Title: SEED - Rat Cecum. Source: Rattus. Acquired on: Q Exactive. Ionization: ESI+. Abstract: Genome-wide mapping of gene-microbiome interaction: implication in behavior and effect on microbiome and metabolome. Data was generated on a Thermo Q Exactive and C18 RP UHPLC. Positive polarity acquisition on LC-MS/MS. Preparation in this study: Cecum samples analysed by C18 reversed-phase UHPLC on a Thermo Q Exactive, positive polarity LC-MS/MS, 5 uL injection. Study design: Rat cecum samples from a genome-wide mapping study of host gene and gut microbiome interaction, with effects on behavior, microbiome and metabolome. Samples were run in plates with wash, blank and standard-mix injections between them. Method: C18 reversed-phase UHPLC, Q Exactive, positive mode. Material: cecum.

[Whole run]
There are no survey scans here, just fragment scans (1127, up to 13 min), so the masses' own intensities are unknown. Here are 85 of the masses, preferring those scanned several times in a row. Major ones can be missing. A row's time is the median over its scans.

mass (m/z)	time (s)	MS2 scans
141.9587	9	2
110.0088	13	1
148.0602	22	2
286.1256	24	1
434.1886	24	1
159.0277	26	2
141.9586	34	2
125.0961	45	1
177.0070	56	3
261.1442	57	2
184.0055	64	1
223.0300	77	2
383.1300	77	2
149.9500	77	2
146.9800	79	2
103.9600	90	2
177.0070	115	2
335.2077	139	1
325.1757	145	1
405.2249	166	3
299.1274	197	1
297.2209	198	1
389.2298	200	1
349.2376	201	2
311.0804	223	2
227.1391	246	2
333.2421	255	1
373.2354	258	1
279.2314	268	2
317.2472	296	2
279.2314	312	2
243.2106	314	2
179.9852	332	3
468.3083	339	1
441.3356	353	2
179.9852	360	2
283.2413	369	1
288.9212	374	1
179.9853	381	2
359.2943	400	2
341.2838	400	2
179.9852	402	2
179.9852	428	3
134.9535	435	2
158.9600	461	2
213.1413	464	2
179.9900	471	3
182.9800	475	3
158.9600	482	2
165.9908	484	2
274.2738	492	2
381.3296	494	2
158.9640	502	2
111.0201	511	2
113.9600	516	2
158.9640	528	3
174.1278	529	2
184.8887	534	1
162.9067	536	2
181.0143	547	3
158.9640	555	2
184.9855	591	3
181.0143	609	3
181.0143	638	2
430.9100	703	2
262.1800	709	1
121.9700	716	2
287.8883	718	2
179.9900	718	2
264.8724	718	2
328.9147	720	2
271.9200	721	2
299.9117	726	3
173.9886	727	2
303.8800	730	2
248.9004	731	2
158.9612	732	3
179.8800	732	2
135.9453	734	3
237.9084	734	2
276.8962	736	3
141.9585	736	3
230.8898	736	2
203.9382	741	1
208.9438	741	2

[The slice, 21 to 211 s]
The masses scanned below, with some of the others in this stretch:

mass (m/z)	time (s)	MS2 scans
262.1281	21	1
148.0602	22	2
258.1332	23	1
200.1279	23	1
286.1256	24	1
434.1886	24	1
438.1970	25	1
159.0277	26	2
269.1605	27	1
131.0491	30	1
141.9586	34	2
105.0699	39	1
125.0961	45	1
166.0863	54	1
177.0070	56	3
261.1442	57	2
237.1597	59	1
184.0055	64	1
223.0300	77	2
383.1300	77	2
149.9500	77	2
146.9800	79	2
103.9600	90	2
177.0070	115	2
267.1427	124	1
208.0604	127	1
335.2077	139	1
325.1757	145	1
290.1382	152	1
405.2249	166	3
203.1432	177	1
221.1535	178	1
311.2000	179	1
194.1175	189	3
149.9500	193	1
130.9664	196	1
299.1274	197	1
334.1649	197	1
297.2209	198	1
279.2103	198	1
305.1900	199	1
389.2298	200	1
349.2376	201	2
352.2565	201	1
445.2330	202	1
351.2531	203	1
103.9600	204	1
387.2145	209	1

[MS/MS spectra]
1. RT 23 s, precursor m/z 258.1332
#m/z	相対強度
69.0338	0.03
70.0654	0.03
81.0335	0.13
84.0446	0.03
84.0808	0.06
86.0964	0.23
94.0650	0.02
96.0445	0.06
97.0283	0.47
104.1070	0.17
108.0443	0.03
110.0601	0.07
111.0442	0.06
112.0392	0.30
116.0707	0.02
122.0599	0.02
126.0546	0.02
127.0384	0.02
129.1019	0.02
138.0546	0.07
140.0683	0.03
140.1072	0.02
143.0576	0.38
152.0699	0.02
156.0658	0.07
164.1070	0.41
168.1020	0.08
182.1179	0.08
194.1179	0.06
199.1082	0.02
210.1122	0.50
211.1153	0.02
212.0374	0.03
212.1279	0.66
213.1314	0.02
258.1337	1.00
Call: Ion formula C12H20NO5+; adduct and structure open. Confidence 0.99.
Peak formulas, by exact mass: 258.1337 = C12H20NO5+ (precursor) | 212.1279 = C11H18NO3+ | 210.1122 = C11H16NO3+ | 194.1179 = C11H16NO2+ | 182.1179 = C10H16NO2+ | 168.1020 = C9H14NO2+ | 164.1070 = C10H14NO+ | 156.0658 = C7H10NO3+ | 138.0546 = C7H8NO2+ | 112.0392 = C5H6NO2+ | 111.0442 = C6H7O2+ | 110.0601 = C6H8NO+ | 108.0443 = C6H6NO+ | 104.1070 = C5H14NO+ | 97.0283 = C5H5O2+ | 96.0445 = C5H6NO+ | 86.0964 = C5H12N+ | 84.0808 = C5H10N+ | 84.0446 = C4H6NO+ | 81.0335 = C5H5O+ | 70.0654 = C4H8N+ | 69.0338 = C4H5O+

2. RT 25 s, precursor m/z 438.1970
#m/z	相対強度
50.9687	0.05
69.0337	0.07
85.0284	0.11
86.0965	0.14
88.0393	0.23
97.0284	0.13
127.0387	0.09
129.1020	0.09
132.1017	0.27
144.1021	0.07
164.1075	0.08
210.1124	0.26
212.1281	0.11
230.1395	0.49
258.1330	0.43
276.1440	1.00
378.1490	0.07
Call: Ion formula C18H32NO11+; adduct and structure open. Confidence 0.92.
Peak formulas, by exact mass: 276.1440 = C12H22NO6+ | 258.1330 = C12H20NO5+ | 230.1395 = C11H20NO4+ | 212.1281 = C11H18NO3+ | 210.1124 = C11H16NO3+ | 164.1075 = C10H14NO+ | 144.1021 = C7H14NO2+ | 132.1017 = C6H14NO2+ | 127.0387 = C6H7O3+ | 97.0284 = C5H5O2+ | 88.0393 = C3H6NO2+ | 86.0965 = C5H12N+ | 85.0284 = C4H5O2+ | 69.0337 = C4H5O+

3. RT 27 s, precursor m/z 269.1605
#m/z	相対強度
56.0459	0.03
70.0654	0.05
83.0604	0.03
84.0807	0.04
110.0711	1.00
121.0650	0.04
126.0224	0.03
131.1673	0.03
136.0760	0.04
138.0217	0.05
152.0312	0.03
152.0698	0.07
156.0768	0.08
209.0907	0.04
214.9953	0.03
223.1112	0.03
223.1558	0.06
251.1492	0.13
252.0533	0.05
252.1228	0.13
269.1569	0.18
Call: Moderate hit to Histidinyl-Isoleucine, CCC(C)C(NC(=O)C(N)Cc1c[nH]cn1)C(=O)O; C12H20N4O3 as [M+H]+. The formula is firmer than the structure. The spectrum does not separate it from Histidinyl-Leucine (CC(C)CC(NC(=O)C(N)Cc1c[nH]cn1)C(=O)O).
Peak formulas, by exact mass: 251.1492 = C12H19N4O2+ | 223.1558 = C11H19N4O+ | 156.0768 = C6H10N3O2+ | 136.0760 = C8H10NO+ | 110.0711 = C5H8N3+ | 84.0807 = C5H10N+ | 83.0604 = C4H7N2+ | 70.0654 = C4H8N+

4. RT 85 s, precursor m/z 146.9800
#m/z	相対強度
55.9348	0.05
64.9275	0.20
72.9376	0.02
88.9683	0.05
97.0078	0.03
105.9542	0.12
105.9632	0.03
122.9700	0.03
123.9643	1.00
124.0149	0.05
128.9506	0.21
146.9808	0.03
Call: Likely inorganic or metal-containing ion. Confidence 0.80.

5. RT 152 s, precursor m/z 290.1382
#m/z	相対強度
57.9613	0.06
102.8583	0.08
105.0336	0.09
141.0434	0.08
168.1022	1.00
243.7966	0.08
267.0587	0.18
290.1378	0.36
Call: [M+H]+ of C16H19NO4; best candidate, uncertain: Norcocaine, COC(=O)C1C2CCC(CC1OC(=O)c1ccccc1)N2. Confidence 0.55. Class: Benzene and substituted derivatives.
Possible structures for C16H19NO4 [M+H]+ (probability): Norcocaine, COC(=O)C1C2CCC(CC1OC(=O)c1ccccc1)N2, p=55% | Benzoylecgonine, CN1C2CCC1C(C(=O)O)C(OC(=O)c1ccccc1)C2, p=27% | not listed, p=18%
Peak formulas, by exact mass: 290.1378 = C16H20NO4+ (precursor) | 168.1022 = C9H14NO2+ | 105.0336 = C7H5O+

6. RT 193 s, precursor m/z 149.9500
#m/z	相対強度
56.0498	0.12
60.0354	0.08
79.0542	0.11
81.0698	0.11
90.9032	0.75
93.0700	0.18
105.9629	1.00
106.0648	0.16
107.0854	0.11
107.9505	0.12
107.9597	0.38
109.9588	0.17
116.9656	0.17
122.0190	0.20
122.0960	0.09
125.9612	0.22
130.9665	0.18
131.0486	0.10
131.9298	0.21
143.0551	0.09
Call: Likely inorganic or metal-containing ion. Confidence 0.80.

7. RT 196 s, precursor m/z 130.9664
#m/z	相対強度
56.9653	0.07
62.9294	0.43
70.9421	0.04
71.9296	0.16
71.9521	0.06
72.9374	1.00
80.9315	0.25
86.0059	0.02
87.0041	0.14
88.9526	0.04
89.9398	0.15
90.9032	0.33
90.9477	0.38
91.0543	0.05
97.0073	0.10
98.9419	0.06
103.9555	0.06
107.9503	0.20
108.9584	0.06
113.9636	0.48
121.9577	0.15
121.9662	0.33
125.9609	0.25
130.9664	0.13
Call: Likely inorganic or metal-containing ion. Confidence 0.80.

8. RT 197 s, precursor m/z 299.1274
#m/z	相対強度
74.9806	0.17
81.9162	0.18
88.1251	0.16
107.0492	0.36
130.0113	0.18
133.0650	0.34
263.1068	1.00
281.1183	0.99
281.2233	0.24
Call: [M+H]+ of C18H18O4; best candidate, uncertain: Enterolactone, O=C1OCC(Cc2cccc(O)c2)C1Cc1cccc(O)c1.

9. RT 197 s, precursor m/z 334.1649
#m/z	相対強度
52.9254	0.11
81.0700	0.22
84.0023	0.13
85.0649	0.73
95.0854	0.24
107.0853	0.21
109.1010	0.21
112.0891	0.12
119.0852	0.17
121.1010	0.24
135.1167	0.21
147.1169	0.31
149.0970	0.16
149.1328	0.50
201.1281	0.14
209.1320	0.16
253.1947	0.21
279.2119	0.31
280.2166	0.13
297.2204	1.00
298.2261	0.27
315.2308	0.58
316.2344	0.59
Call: C18H24NO5+; most likely C18H20O5 as [M+NH4]+. No structure assigned. A better scan would help confirm this. Confidence 0.92.
Peak formulas, by exact mass: 209.1320 = C16H17+ | 201.1281 = C14H17O+ | 149.1328 = C11H17+ | 149.0970 = C10H13O+ | 147.1169 = C11H15+ | 135.1167 = C10H15+ | 121.1010 = C9H13+ | 119.0852 = C9H11+ | 109.1010 = C8H13+ | 107.0853 = C8H11+ | 95.0854 = C7H11+ | 85.0649 = C5H9O+ | 81.0700 = C6H9+

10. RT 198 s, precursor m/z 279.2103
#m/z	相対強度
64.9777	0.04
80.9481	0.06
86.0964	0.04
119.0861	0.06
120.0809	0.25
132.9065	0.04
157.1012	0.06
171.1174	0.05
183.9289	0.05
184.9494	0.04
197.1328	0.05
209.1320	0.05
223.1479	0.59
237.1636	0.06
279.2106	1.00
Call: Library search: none. Formula: undetermined. Neutral losses: C4H8 to 223.1479.

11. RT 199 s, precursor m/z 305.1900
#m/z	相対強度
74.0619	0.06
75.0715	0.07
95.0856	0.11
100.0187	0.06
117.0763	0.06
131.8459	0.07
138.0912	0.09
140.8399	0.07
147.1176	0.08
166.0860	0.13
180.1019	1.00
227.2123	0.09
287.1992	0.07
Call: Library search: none. Formula: undetermined.

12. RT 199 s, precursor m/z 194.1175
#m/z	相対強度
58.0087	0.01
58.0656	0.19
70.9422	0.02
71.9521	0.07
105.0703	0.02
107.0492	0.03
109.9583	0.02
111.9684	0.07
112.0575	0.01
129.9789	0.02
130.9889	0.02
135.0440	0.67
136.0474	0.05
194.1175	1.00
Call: C11H16NO2+; most likely C11H16NO2 as [M]+. No structure assigned. A better scan would help confirm this. Confidence 0.76.
Possible structures for C11H16NO2 [M]+ (probability): (4-carboxyphenyl)methyl-trimethylazanium, C[N+](C)(C)Cc1ccc(C(=O)O)cc1, p=43% | (3-carboxyphenyl)methyl-trimethylazanium, C[N+](C)(C)Cc1cccc(C(=O)O)c1, p=3% | not listed, p=54%
Peak formulas, by exact mass: 194.1175 = C11H16NO2+ (precursor) | 135.0440 = C8H7O2+ | 107.0492 = C7H7O+ | 58.0656 = C3H8N+

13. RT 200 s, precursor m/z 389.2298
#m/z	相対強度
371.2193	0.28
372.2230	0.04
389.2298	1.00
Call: [M+Na]+ of C21H34O5; best candidate, uncertain: Arbaprostil, CCCCCC(C)(O)C=CC1C(O)CC(=O)C1CC=CCCCC(=O)O. Confidence 0.65. Class: Fatty Acyls.
Possible structures for C21H34O5 [M+Na]+ (probability): Arbaprostil, CCCCCC(C)(O)C=CC1C(O)CC(=O)C1CC=CCCCC(=O)O, p=65% | Prostaglandin E2 methyl ester, CCCCCC(O)C=CC1C(O)CC(=O)C1CC=CCCCC(=O)OC, p=4% | CCCCCC(O)C=CC1C(CCCCCCC(=O)O)=C(C=O)CC1O, p=3% | not listed, p=28%
Peak formulas, by exact mass: 389.2298 = C21H34NaO5+ (precursor) | 371.2193 = C21H32NaO4+

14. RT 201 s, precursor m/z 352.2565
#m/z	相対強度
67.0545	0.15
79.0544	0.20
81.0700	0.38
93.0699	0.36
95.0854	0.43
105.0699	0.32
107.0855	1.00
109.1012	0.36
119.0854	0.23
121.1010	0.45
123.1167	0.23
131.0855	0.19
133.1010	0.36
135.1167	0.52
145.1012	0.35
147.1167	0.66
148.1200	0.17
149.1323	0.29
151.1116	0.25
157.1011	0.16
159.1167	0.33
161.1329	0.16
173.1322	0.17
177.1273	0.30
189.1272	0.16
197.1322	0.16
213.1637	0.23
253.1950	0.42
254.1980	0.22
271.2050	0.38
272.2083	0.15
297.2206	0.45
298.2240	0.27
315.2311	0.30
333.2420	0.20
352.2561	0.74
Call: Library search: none. Formula: undetermined. Neutral losses: 3 H2O to 298.2240.

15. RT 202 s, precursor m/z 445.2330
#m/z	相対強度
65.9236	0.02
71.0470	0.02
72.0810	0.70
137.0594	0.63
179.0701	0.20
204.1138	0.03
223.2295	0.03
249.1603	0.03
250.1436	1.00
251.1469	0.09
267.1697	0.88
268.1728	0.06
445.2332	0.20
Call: [M+H]+ of C24H32N2O6; best candidate, uncertain: JBIR-94, COc1cc(CCC(=O)NCCCCNC(=O)CCc2ccc(O)c(OC)c2)ccc1O. Confidence 0.70. Class: Phenols.
Possible structures for C24H32N2O6 [M+H]+ (probability): JBIR-94, COc1cc(CCC(=O)NCCCCNC(=O)CCc2ccc(O)c(OC)c2)ccc1O, p=70% | not listed, p=30%
Peak formulas, by exact mass: 445.2332 = C24H33N2O6+ (precursor) | 267.1697 = C14H23N2O3+ | 250.1436 = C14H20NO3+ | 179.0701 = C10H11O3+ | 137.0594 = C8H9O2+ | 72.0810 = C4H10N+

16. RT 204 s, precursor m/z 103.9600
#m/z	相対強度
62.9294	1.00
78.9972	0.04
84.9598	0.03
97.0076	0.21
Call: Likely inorganic or metal-containing ion. Confidence 0.80.

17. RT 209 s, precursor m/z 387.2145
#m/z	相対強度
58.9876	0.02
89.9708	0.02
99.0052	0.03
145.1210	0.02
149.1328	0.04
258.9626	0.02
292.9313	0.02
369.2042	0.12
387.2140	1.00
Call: C21H32NaO5+; most likely C21H32O5 as [M+Na]+. No structure assigned. Confidence 0.77.
Possible structures for C21H32O5 [M+Na]+ (probability): Tetrahydrocortisone, CC12CCC(O)CC1CCC1C2C(=O)CC2(C)C1CCC2(O)C(=O)CO, p=25% | not listed, p=75%
Peak formulas, by exact mass: 387.2140 = C21H32NaO5+ (precursor) | 369.2042 = C21H30NaO4+ | 149.1328 = C11H17+ | 99.0052 = C2H4NaO3+

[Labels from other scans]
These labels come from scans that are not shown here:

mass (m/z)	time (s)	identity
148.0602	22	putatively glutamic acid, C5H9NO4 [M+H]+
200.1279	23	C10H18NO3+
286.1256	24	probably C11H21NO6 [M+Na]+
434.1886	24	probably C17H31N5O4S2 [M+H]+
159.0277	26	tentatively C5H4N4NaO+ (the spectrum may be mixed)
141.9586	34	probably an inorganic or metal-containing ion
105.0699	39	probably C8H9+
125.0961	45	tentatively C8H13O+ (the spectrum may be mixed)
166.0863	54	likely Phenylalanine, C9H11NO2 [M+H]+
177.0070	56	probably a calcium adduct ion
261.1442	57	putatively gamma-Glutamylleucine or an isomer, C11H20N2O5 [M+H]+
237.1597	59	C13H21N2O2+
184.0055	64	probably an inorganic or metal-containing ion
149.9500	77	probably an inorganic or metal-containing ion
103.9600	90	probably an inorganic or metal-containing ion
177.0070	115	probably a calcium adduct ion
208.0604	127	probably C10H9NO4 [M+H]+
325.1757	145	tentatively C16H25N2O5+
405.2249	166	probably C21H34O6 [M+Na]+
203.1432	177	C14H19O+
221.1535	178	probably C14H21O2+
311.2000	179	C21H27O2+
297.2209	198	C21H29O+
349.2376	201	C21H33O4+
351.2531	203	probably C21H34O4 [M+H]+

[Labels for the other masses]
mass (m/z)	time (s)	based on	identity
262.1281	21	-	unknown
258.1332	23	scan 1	C12H20NO5+
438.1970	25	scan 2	C18H32NO11+
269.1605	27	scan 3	tentatively Histidinyl-Isoleucine or an isomer, C12H20N4O3 [M+H]+
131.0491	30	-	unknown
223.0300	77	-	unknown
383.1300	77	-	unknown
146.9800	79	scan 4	probably an inorganic or metal-containing ion
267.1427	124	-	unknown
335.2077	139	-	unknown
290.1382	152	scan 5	tentatively Norcocaine, C16H19NO4 [M+H]+
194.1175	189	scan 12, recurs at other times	probably C11H16NO2 [M]+ (perhaps background, or a peak's tail)
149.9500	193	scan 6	probably an inorganic or metal-containing ion
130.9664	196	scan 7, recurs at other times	probably an inorganic or metal-containing ion (perhaps background, or a peak's tail)
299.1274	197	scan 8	tentatively Enterolactone, C18H18O4 [M+H]+
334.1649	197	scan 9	probably C18H20O5 [M+NH4]+
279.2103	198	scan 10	unknown
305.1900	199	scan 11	unknown
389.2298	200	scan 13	tentatively Arbaprostil, C21H34O5 [M+Na]+
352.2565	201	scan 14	unknown
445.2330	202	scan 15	tentatively JBIR-94, C24H32N2O6 [M+H]+
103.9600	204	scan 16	probably an inorganic or metal-containing ion
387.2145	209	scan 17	probably C21H32O5 [M+Na]+